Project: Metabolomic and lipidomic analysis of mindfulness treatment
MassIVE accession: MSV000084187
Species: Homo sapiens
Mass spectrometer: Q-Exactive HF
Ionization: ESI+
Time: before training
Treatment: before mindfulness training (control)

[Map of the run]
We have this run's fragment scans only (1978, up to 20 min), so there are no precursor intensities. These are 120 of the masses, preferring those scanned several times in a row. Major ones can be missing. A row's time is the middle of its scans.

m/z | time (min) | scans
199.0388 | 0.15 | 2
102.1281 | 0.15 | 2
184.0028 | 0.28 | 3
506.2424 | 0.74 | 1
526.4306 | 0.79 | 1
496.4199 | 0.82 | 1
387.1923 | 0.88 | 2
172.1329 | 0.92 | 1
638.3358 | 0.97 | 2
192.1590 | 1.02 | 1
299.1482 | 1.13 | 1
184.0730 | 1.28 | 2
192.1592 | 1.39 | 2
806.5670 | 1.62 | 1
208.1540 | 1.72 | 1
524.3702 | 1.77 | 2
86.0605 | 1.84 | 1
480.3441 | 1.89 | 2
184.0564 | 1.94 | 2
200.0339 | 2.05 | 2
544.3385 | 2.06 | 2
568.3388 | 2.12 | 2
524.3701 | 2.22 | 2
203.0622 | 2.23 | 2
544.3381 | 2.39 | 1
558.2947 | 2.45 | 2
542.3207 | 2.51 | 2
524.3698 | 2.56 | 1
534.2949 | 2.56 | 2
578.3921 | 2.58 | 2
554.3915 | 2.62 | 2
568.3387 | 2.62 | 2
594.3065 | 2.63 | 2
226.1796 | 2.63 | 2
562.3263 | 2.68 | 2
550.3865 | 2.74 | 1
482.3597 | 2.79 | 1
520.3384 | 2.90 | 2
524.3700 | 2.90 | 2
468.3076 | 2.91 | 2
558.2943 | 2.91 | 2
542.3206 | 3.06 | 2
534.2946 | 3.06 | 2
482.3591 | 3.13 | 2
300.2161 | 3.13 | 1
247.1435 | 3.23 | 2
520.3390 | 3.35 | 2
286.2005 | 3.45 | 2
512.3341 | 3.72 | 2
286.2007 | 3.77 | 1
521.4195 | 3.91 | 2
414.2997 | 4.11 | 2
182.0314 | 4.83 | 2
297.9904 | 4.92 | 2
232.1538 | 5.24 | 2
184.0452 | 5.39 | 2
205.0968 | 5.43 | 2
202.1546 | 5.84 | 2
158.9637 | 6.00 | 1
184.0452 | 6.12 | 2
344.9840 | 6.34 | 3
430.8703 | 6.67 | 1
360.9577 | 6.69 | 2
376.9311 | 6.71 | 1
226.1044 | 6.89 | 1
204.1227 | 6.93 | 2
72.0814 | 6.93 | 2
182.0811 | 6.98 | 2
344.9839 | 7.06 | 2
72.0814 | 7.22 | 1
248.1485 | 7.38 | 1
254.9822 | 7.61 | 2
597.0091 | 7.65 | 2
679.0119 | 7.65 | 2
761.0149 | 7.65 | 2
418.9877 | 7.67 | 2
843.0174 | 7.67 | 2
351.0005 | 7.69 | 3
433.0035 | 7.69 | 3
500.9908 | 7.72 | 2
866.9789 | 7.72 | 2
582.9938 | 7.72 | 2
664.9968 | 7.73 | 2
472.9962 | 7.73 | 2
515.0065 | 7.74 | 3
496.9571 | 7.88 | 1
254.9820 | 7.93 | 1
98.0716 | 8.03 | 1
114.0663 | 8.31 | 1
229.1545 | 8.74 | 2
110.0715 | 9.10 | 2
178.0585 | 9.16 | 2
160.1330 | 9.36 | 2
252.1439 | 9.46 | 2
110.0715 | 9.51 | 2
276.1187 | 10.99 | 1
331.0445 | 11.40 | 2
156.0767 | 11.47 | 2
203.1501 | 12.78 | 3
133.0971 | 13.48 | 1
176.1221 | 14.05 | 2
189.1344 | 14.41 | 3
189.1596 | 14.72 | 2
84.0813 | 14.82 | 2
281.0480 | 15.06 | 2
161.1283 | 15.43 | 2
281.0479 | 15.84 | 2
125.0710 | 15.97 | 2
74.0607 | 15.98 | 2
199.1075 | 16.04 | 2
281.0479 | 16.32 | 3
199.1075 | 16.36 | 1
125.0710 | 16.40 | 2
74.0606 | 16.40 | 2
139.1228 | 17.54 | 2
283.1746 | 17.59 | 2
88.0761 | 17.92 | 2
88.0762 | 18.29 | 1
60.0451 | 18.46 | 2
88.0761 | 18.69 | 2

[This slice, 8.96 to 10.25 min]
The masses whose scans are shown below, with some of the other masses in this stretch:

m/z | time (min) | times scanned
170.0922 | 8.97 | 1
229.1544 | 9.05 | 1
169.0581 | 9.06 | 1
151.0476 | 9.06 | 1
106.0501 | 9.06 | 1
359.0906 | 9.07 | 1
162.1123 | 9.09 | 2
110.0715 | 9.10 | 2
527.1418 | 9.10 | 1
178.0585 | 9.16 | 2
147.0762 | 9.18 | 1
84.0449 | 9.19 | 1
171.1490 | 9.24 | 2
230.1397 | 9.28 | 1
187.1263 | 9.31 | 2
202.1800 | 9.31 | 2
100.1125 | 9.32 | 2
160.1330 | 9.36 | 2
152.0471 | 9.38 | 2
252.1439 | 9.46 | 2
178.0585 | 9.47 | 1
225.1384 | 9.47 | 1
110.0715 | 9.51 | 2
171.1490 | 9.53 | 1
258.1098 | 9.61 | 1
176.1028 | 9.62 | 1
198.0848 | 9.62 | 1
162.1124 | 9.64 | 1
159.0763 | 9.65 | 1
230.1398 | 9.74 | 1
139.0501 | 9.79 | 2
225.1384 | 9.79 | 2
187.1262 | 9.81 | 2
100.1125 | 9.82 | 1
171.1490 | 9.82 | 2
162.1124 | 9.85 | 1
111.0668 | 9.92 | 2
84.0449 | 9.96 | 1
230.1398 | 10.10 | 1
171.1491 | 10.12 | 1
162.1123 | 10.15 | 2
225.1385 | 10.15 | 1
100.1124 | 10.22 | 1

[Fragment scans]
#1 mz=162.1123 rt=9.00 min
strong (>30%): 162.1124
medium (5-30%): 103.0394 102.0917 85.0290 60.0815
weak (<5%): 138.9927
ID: Ion formula C7H16NO3+; adduct and structure open.
Peak formulas, by exact mass:
60.0815 = C3H10N+ (loss of C4H6O3)
85.0290 = C4H5O2+
102.0917 = C5H12NO+ (loss of C2H4O2)
103.0394 = C4H7O3+ (loss of C3H9N)
162.1124 = C7H16NO3+ (precursor)

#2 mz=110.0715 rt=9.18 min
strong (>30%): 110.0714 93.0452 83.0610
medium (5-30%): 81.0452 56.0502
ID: Ion C5H8N3+, likely [M+H]+ of C5H7N3; structure open.
Peak formulas, by exact mass:
56.0502 = C3H6N+ (loss of C2H2N2)
81.0452 = C4H5N2+ (loss of CH3N)
83.0610 = C4H7N2+ (loss of HCN)
93.0452 = C5H5N2+ (loss of NH3)
110.0714 = C5H8N3+ (precursor)
Chance of each structure for C5H7N3 [M+H]+:
2-(1H-imidazol-5-yl)ethenamine, NC=Cc1cnc[nH]1: 0.07
3,4-diaminopyridine, N=c1cc[nH]cc1N: 0.04
other: 0.89

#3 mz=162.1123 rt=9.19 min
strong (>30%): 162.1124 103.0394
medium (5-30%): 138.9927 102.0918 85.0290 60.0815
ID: Ion formula C7H16NO3+; adduct and structure open.
Peak formulas, by exact mass:
60.0815 = C3H10N+ (loss of C4H6O3)
85.0290 = C4H5O2+
102.0918 = C5H12NO+ (loss of C2H4O2)
103.0394 = C4H7O3+ (loss of C3H9N)
162.1124 = C7H16NO3+ (precursor)

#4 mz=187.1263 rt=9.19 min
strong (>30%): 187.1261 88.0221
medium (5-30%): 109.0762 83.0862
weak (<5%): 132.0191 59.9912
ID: Ion C9H19N2S+, likely [M+H]+ of C9H18N2S; structure open.
Peak formulas, by exact mass:
83.0862 = C6H11+ (loss of C3H8N2S)
88.0221 = C3H6NS+ (loss of C6H13N)
109.0762 = C6H9N2+
187.1261 = C9H19N2S+ (precursor)
Chance of each structure for C9H18N2S [M+H]+:
3-cyclohexyl-1,1-dimethylthiourea, CN(C)C(=S)NC1CCCCC1: 0.23
3-butyl-2,3,6,7-tetrahydro-1,4-thiazepin-5-amine, CCCCC1CSCCC(N)=N1: 0.03
other: 0.74

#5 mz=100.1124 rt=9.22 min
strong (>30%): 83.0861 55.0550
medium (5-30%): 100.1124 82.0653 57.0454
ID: Ion formula C6H14N+; adduct and structure open.
Peak formulas, by exact mass:
55.0550 = C4H7+ (loss of C2H7N)
83.0861 = C6H11+ (loss of NH3)
100.1124 = C6H14N+ (precursor)

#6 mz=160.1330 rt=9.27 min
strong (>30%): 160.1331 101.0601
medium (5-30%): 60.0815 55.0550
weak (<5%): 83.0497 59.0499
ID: Ion formula C8H18NO2+; adduct and structure open.
Peak formulas, by exact mass:
55.0550 = C4H7+ (loss of C4H11NO2)
59.0499 = C3H7O+ (loss of C5H11NO)
60.0815 = C3H10N+ (loss of C5H8O2)
83.0497 = C5H7O+
101.0601 = C5H9O2+ (loss of C3H9N)
160.1331 = C8H18NO2+ (precursor)

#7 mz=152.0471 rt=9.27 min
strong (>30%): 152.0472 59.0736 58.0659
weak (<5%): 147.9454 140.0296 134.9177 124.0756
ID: Tentative formulas, best first: C4H11NO3P+, score 0.16. Small ions: 58.0659 C3H8N+.

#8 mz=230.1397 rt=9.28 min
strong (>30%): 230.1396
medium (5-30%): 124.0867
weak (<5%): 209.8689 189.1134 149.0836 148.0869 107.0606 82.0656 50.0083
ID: Ion formula C12H16N5+; adduct and structure open. Class: Diazines.
Peak formulas, by exact mass:
82.0656 = C5H8N+ (loss of C7H8N4)
107.0606 = C6H7N2+ (loss of C6H9N3)
124.0867 = C6H10N3+ (loss of C6H6N2)
148.0869 = C8H10N3+ (loss of C4H6N2)
149.0836 = C7H9N4+ (loss of C5H7N)
189.1134 = C10H13N4+ (loss of C2H3N)
230.1396 = C12H16N5+ (precursor)

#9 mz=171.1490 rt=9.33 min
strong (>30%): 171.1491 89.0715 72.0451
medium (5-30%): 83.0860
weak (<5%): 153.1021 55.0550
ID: Ion C9H19N2O+, likely [M+H]+ of C9H18N2O; structure open.
Peak formulas, by exact mass:
55.0550 = C4H7+ (loss of C5H12N2O)
72.0451 = C3H6NO+ (loss of C6H13N)
83.0860 = C6H11+ (loss of C3H8N2O)
89.0715 = C3H9N2O+ (loss of C6H10)
171.1491 = C9H19N2O+ (precursor)
Chance of each structure for C9H18N2O [M+H]+:
3-Cyclohexyl-1,1-dimethylurea, CN(C)C(=O)NC1CCCCC1: 0.28
other: 0.72

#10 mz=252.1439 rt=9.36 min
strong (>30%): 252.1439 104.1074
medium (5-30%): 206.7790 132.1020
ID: Ion formula probably C10H22NO6+.
Peak formulas, by exact mass:
104.1074 = C5H14NO+ (loss of C5H8O5)
132.1020 = C6H14NO2+ (loss of C4H8O4)
252.1439 = C10H22NO6+ (precursor)

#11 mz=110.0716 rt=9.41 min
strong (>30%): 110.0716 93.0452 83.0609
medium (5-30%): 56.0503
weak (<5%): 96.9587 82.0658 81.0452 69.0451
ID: Ion C5H8N3+, likely [M+H]+ of C5H7N3; structure open.
Peak formulas, by exact mass:
56.0503 = C3H6N+ (loss of C2H2N2)
81.0452 = C4H5N2+ (loss of CH3N)
83.0609 = C4H7N2+ (loss of HCN)
93.0452 = C5H5N2+ (loss of NH3)
110.0716 = C5H8N3+ (precursor)
Chance of each structure for C5H7N3 [M+H]+:
2-(1H-imidazol-5-yl)ethenamine, NC=Cc1cnc[nH]1: 0.07
3,4-diaminopyridine, N=c1cc[nH]cc1N: 0.04
other: 0.89

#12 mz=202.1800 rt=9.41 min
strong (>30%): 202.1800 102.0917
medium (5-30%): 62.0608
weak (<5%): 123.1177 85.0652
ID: Putatively 4-Hydroxy-1-(2-hydroxyethyl)-2,2,6,6-tetramethylpiperidine (C11H23NO2, [M+H]+): CC1(C)CC(O)CC(C)(C)N1CCO.
Peak formulas, by exact mass:
62.0608 = C2H8NO+ (loss of C9H16O)
85.0652 = C5H9O+ (loss of C6H15NO)
102.0917 = C5H12NO+ (loss of C6H12O)
123.1177 = C9H15+
202.1800 = C11H24NO2+ (precursor)

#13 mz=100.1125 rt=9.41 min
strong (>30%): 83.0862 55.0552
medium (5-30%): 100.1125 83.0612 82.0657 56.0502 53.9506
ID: Ion formula C6H14N+; adduct and structure open.
Peak formulas, by exact mass:
55.0552 = C4H7+ (loss of C2H7N)
56.0502 = C3H6N+ (loss of C3H8)
83.0862 = C6H11+ (loss of NH3)
100.1125 = C6H14N+ (precursor)

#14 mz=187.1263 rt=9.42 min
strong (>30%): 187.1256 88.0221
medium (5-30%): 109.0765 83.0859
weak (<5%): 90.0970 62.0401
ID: Ion C9H19N2S+, likely [M+H]+ of C9H18N2S; structure open.
Peak formulas, by exact mass:
83.0859 = C6H11+ (loss of C3H8N2S)
88.0221 = C3H6NS+ (loss of C6H13N)
109.0765 = C6H9N2+
187.1256 = C9H19N2S+ (precursor)
Chance of each structure for C9H18N2S [M+H]+:
3-cyclohexyl-1,1-dimethylthiourea, CN(C)C(=S)NC1CCCCC1: 0.22
1-cyclohexyl-3-ethylthiourea, CCNC(=S)NC1CCCCC1: 0.03
other: 0.75

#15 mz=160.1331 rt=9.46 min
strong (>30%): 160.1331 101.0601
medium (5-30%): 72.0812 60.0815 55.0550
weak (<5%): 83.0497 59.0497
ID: Ion formula C8H18NO2+; adduct and structure open.
Peak formulas, by exact mass:
55.0550 = C4H7+ (loss of C4H11NO2)
60.0815 = C3H10N+ (loss of C5H8O2)
72.0812 = C4H10N+ (loss of C4H8O2)
83.0497 = C5H7O+
101.0601 = C5H9O2+ (loss of C3H9N)
160.1331 = C8H18NO2+ (precursor)

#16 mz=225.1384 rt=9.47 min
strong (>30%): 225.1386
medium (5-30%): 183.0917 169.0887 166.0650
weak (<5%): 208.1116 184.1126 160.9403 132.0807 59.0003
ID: Ion C15H17N2+, likely [M+H]+ of C15H16N2; structure open.
Peak formulas, by exact mass:
132.0807 = C9H10N+ (loss of C6H7N)
166.0650 = C12H8N+ (loss of C3H9N)
169.0887 = C12H11N+•
183.0917 = C12H11N2+ (loss of C3H6)
184.1126 = C13H14N+ (loss of C2H3N)
225.1386 = C15H17N2+ (precursor)

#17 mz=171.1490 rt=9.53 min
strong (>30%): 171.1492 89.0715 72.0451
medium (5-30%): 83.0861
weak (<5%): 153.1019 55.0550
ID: Ion C9H19N2O+, likely [M+H]+ of C9H18N2O; structure open.
Peak formulas, by exact mass:
55.0550 = C4H7+ (loss of C5H12N2O)
72.0451 = C3H6NO+ (loss of C6H13N)
83.0861 = C6H11+ (loss of C3H8N2O)
89.0715 = C3H9N2O+ (loss of C6H10)
171.1492 = C9H19N2O+ (precursor)
Chance of each structure for C9H18N2O [M+H]+:
3-Cyclohexyl-1,1-dimethylurea, CN(C)C(=O)NC1CCCCC1: 0.28
other: 0.72

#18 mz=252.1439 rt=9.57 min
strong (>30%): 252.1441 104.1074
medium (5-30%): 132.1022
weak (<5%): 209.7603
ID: Ion formula probably C10H22NO6+.
Peak formulas, by exact mass:
104.1074 = C5H14NO+ (loss of C5H8O5)
132.1022 = C6H14NO2+ (loss of C4H8O4)
252.1441 = C10H22NO6+ (precursor)

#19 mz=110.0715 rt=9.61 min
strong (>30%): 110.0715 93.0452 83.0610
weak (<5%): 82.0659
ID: Ion C5H8N3+, likely [M+H]+ of C5H7N3; structure open.
Peak formulas, by exact mass:
83.0610 = C4H7N2+ (loss of HCN)
93.0452 = C5H5N2+ (loss of NH3)
110.0715 = C5H8N3+ (precursor)
Chance of each structure for C5H7N3 [M+H]+:
2-(1H-imidazol-5-yl)ethenamine, NC=Cc1cnc[nH]1: 0.07
3,4-diaminopyridine, N=c1cc[nH]cc1N: 0.04
other: 0.89

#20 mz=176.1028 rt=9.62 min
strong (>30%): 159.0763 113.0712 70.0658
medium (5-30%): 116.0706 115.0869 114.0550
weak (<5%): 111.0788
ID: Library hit: Citrulline; C6H13N3O3; [M+H]+; C(=O)(O)C(N)CCCNC(N)=O. Regioisomers cannot be ruled out by MS2. (Organic acids and derivatives / Carboxylic acids and derivatives).
Peak formulas, by exact mass:
70.0658 = C4H8N+ (loss of C2H6N2O3)
113.0712 = C5H9N2O+ (loss of CH5NO2)
114.0550 = C5H8NO2+ (loss of CH6N2O)
115.0869 = C5H11N2O+ (loss of CH3NO2)
116.0706 = C5H10NO2+ (piece *CCCC(N)C(=O)O)
159.0763 = C6H11N2O3+ (loss of NH3)

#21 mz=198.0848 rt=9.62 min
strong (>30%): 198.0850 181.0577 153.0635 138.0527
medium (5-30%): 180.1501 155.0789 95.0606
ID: Appears at about the same time as scan 20, and the two masses fit one molecule, C6H13N3O3, as [M+H]+ there and [M+Na]+ here. [M+Na]+ of C6H13N3O3, probably Citrulline, NC(=O)NCCCC(N)C(=O)O. Class: Carboxylic acids and derivatives.
Peak formulas, by exact mass:
95.0606 = C5H7N2+
138.0527 = C5H9NNaO2+ (loss of CH4N2O)
153.0635 = C5H10N2NaO2+ (loss of CH3NO)
155.0789 = C5H12N2NaO2+ (loss of HNCO)
198.0850 = C6H13N3NaO3+ (precursor)
Chance of each structure for C6H13N3O3 [M+Na]+:
Citrulline, NC(=O)NCCCC(N)C(=O)O: 0.88
other: 0.12

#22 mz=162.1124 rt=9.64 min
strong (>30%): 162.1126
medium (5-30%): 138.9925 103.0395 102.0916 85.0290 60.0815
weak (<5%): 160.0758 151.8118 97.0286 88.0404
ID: Ion formula C7H16NO3+; adduct and structure open.
Peak formulas, by exact mass:
60.0815 = C3H10N+ (loss of C4H6O3)
85.0290 = C4H5O2+
88.0404 = C3H6NO2+ (loss of C4H10O)
102.0916 = C5H12NO+ (loss of C2H4O2)
103.0395 = C4H7O3+ (loss of C3H9N)
162.1126 = C7H16NO3+ (precursor)

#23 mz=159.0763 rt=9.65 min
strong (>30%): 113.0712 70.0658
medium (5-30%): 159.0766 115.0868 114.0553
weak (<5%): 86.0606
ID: Appears at about the same time as scan 20, and the two masses fit one molecule, C6H13N3O3, as [M+H]+ there and [M+H-NH3]+ here. That would make the ion C6H11N2O3+.
Peak formulas, by exact mass:
70.0658 = C4H8N+ (loss of C2H3NO3)
113.0712 = C5H9N2O+ (loss of CH2O2)
114.0553 = C5H8NO2+ (loss of CH3NO)
115.0868 = C5H11N2O+ (loss of CO2)
159.0766 = C6H11N2O3+ (precursor)

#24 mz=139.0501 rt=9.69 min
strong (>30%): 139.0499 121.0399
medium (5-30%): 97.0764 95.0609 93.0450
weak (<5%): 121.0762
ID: [M+H]+ of C6H6N2O2; probably Urocanic acid, O=C(O)C=Cc1cnc[nH]1 or a near isomer. Class: Azoles.
Peak formulas, by exact mass:
93.0450 = C5H5N2+ (loss of CH2O2)
95.0609 = C5H7N2+ (loss of CO2)
121.0399 = C6H5N2O+ (loss of H2O)
139.0499 = C6H7N2O2+ (precursor)
Chance of each structure for C6H6N2O2 [M+H]+:
Urocanic acid, O=C(O)C=Cc1cnc[nH]1: 0.40
other: 0.60

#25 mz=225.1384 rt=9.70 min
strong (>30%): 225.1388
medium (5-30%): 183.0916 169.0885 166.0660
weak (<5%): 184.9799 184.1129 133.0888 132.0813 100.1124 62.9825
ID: Ion C15H17N2+, likely [M+H]+ of C15H16N2; structure open.
Peak formulas, by exact mass:
132.0813 = C9H10N+ (loss of C6H7N)
166.0660 = C12H8N+ (loss of C3H9N)
169.0885 = C12H11N+•
183.0916 = C12H11N2+ (loss of C3H6)
184.1129 = C13H14N+ (loss of C2H3N)
225.1388 = C15H17N2+ (precursor)

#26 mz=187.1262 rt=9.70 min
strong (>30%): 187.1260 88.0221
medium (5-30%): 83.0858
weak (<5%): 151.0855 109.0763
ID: Ion C9H19N2S+, likely [M+H]+ of C9H18N2S; structure open.
Peak formulas, by exact mass:
83.0858 = C6H11+ (loss of C3H8N2S)
88.0221 = C3H6NS+ (loss of C6H13N)
187.1260 = C9H19N2S+ (precursor)

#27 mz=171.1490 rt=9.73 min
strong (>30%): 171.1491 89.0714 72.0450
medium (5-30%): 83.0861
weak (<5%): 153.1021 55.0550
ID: Ion C9H19N2O+, likely [M+H]+ of C9H18N2O; structure open.
Peak formulas, by exact mass:
55.0550 = C4H7+ (loss of C5H12N2O)
72.0450 = C3H6NO+ (loss of C6H13N)
83.0861 = C6H11+ (loss of C3H8N2O)
89.0714 = C3H9N2O+ (loss of C6H10)
171.1491 = C9H19N2O+ (precursor)
Chance of each structure for C9H18N2O [M+H]+:
3-Cyclohexyl-1,1-dimethylurea, CN(C)C(=O)NC1CCCCC1: 0.28
other: 0.72

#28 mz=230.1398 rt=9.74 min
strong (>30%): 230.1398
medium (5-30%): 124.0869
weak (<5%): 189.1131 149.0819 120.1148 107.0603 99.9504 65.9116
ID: Ion formula probably C12H16N5+.
Peak formulas, by exact mass:
107.0603 = C6H7N2+ (loss of C6H9N3)
124.0869 = C6H10N3+ (loss of C6H6N2)
149.0819 = C7H9N4+ (loss of C5H7N)
189.1131 = C10H13N4+ (loss of C2H3N)
230.1398 = C12H16N5+ (precursor)

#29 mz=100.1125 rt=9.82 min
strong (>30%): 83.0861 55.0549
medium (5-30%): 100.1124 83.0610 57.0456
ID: Ion formula C6H14N+; adduct and structure open.
Peak formulas, by exact mass:
55.0549 = C4H7+ (loss of C2H7N)
83.0861 = C6H11+ (loss of NH3)
100.1124 = C6H14N+ (precursor)

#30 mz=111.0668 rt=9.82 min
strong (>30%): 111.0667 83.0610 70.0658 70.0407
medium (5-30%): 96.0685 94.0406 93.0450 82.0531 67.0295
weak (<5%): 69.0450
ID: Ion formula C4H7N4+; adduct and structure open.

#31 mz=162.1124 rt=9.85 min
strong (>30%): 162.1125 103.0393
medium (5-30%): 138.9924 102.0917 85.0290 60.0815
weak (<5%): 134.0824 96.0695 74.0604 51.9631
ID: Ion formula C7H16NO3+; adduct and structure open.
Peak formulas, by exact mass:
60.0815 = C3H10N+ (loss of C4H6O3)
74.0604 = C3H8NO+ (loss of C4H8O2)
85.0290 = C4H5O2+
102.0917 = C5H12NO+ (loss of C2H4O2)
103.0393 = C4H7O3+ (loss of C3H9N)
134.0824 = C5H12NO3+ (loss of C2H4)
162.1125 = C7H16NO3+ (precursor)

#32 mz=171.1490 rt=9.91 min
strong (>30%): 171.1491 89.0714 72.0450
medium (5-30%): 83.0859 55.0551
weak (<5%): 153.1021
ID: Ion C9H19N2O+, likely [M+H]+ of C9H18N2O; structure open.
Peak formulas, by exact mass:
55.0551 = C4H7+ (loss of C5H12N2O)
72.0450 = C3H6NO+ (loss of C6H13N)
83.0859 = C6H11+ (loss of C3H8N2O)
89.0714 = C3H9N2O+ (loss of C6H10)
171.1491 = C9H19N2O+ (precursor)
Chance of each structure for C9H18N2O [M+H]+:
3-Cyclohexyl-1,1-dimethylurea, CN(C)C(=O)NC1CCCCC1: 0.28
other: 0.72

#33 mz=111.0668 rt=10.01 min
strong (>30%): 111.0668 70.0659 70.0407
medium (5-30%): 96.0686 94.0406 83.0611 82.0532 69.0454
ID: Ion formula C4H7N4+; adduct and structure open.
Peak formulas, by exact mass:
69.0454 = C3H5N2+ (loss of CH2N2)
94.0406 = C4H4N3+ (loss of NH3)
111.0668 = C4H7N4+ (precursor)

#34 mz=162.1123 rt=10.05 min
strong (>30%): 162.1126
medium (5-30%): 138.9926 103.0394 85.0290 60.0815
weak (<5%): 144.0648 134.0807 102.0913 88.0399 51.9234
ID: Ion formula C7H16NO3+; adduct and structure open.
Peak formulas, by exact mass:
60.0815 = C3H10N+ (loss of C4H6O3)
85.0290 = C4H5O2+
88.0399 = C3H6NO2+ (loss of C4H10O)
102.0913 = C5H12NO+ (loss of C2H4O2)
103.0394 = C4H7O3+ (loss of C3H9N)
134.0807 = C5H12NO3+ (loss of C2H4)
162.1126 = C7H16NO3+ (precursor)

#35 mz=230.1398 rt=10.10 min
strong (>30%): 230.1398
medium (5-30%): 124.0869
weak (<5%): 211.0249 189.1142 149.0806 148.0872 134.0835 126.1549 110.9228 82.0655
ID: Ion formula C12H16N5+; adduct and structure open. Class: Diazines.
Peak formulas, by exact mass:
82.0655 = C5H8N+ (loss of C7H8N4)
124.0869 = C6H10N3+ (loss of C6H6N2)
134.0835 = C8H10N2+•
148.0872 = C8H10N3+ (loss of C4H6N2)
189.1142 = C10H13N4+ (loss of C2H3N)
230.1398 = C12H16N5+ (precursor)

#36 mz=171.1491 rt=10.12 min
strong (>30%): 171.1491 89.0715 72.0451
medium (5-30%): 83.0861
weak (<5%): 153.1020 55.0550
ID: Ion C9H19N2O+, likely [M+H]+ of C9H18N2O; structure open.
Peak formulas, by exact mass:
55.0550 = C4H7+ (loss of C5H12N2O)
72.0451 = C3H6NO+ (loss of C6H13N)
83.0861 = C6H11+ (loss of C3H8N2O)
89.0715 = C3H9N2O+ (loss of C6H10)
171.1491 = C9H19N2O+ (precursor)
Chance of each structure for C9H18N2O [M+H]+:
3-Cyclohexyl-1,1-dimethylurea, CN(C)C(=O)NC1CCCCC1: 0.28
other: 0.72

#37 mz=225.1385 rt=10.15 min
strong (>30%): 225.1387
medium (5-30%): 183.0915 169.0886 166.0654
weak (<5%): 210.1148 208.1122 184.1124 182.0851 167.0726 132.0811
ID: Ion C15H17N2+, likely [M+H]+ of C15H16N2; structure open.
Peak formulas, by exact mass:
132.0811 = C9H10N+ (loss of C6H7N)
166.0654 = C12H8N+ (loss of C3H9N)
167.0726 = C12H9N+•
169.0886 = C12H11N+•
182.0851 = C12H10N2+•
183.0915 = C12H11N2+ (loss of C3H6)
184.1124 = C13H14N+ (loss of C2H3N)
208.1122 = C15H14N+ (loss of NH3)
210.1148 = C14H14N2+•
225.1387 = C15H17N2+ (precursor)

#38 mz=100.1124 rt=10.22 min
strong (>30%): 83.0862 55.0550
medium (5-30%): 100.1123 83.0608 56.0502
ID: Ion formula C6H14N+; adduct and structure open.
Peak formulas, by exact mass:
55.0550 = C4H7+ (loss of C2H7N)
56.0502 = C3H6N+ (loss of C3H8)
83.0862 = C6H11+ (loss of NH3)
100.1123 = C6H14N+ (precursor)

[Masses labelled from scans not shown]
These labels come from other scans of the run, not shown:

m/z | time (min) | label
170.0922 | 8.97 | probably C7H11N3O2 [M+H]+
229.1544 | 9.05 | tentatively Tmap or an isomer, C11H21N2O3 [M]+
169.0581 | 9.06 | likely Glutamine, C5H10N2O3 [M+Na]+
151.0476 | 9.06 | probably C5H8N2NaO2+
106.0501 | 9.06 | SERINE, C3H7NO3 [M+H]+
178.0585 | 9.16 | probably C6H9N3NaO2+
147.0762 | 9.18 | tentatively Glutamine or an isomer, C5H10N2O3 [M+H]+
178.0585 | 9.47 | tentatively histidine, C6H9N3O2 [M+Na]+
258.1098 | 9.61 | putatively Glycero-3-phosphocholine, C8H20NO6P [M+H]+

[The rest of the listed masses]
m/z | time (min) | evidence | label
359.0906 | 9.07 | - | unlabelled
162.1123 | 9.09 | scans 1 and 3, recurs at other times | C7H16NO3+ (perhaps background, or a peak's tail)
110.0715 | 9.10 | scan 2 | probably C5H7N3 [M+H]+
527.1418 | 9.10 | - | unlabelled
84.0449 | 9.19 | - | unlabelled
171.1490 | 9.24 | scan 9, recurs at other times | probably C9H18N2O [M+H]+ (perhaps background, or a peak's tail)
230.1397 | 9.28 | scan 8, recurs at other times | C12H16N5+ (perhaps background, or a peak's tail)
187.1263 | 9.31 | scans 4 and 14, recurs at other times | probably C9H18N2S [M+H]+ (perhaps background, or a peak's tail)
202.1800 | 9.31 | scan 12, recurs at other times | putatively 4-Hydroxy-1-(2-hydroxyethyl)-2,2,6,6-tetramethylpiperidine, C11H23NO2 [M+H]+, usually a lab contaminant (perhaps background, or a peak's tail)
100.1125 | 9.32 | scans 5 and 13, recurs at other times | C6H14N+ (perhaps background, or a peak's tail)
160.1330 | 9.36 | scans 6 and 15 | C8H18NO2+
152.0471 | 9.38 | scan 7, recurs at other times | unlabelled (perhaps background, or a peak's tail)
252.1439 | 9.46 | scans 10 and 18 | tentatively C10H22NO6+
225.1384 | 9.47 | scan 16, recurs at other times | probably C15H16N2 [M+H]+ (perhaps background, or a peak's tail)
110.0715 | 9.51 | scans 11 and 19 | probably C5H7N3 [M+H]+
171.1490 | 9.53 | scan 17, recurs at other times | probably C9H18N2O [M+H]+ (perhaps background, or a peak's tail)
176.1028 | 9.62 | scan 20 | putatively Citrulline, C6H13N3O3 [M+H]+
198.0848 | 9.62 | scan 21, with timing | probably [M+Na]+ of the molecule that gives 176.1028 (putatively Citrulline)
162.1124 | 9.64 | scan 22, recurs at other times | C7H16NO3+ (perhaps background, or a peak's tail)
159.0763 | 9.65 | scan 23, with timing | probably [M+H-NH3]+ of the molecule that gives 176.1028 (putatively Citrulline)
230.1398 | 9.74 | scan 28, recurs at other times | tentatively C12H16N5+ (perhaps background, or a peak's tail)
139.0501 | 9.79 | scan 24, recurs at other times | likely Urocanic acid or an isomer, C6H6N2O2 [M+H]+ (perhaps background, or a peak's tail)
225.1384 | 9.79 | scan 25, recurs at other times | probably C15H16N2 [M+H]+ (perhaps background, or a peak's tail)
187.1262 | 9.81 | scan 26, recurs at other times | probably C9H18N2S [M+H]+ (perhaps background, or a peak's tail)
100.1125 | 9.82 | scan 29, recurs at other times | C6H14N+ (perhaps background, or a peak's tail)
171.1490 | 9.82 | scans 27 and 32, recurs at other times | probably C9H18N2O [M+H]+ (perhaps background, or a peak's tail)
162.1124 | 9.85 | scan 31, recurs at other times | C7H16NO3+ (perhaps background, or a peak's tail)
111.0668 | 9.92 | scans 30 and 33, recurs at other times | probably C4H7N4+ (perhaps background, or a peak's tail)
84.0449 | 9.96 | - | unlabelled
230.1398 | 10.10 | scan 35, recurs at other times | C12H16N5+ (perhaps background, or a peak's tail)
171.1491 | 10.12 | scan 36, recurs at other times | probably C9H18N2O [M+H]+ (perhaps background, or a peak's tail)
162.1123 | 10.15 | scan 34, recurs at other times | C7H16NO3+ (perhaps background, or a peak's tail)
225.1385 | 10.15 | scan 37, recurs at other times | probably C15H16N2 [M+H]+ (perhaps background, or a peak's tail)
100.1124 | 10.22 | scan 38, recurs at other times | C6H14N+ (perhaps background, or a peak's tail)

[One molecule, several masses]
- At 9.62 min, 3 masses probably come from one molecule, putatively Citrulline (C6H13N3O3): 176.1028 [M+H]+, 198.0848 [M+Na]+ and 159.0763 [M+H-NH3]+.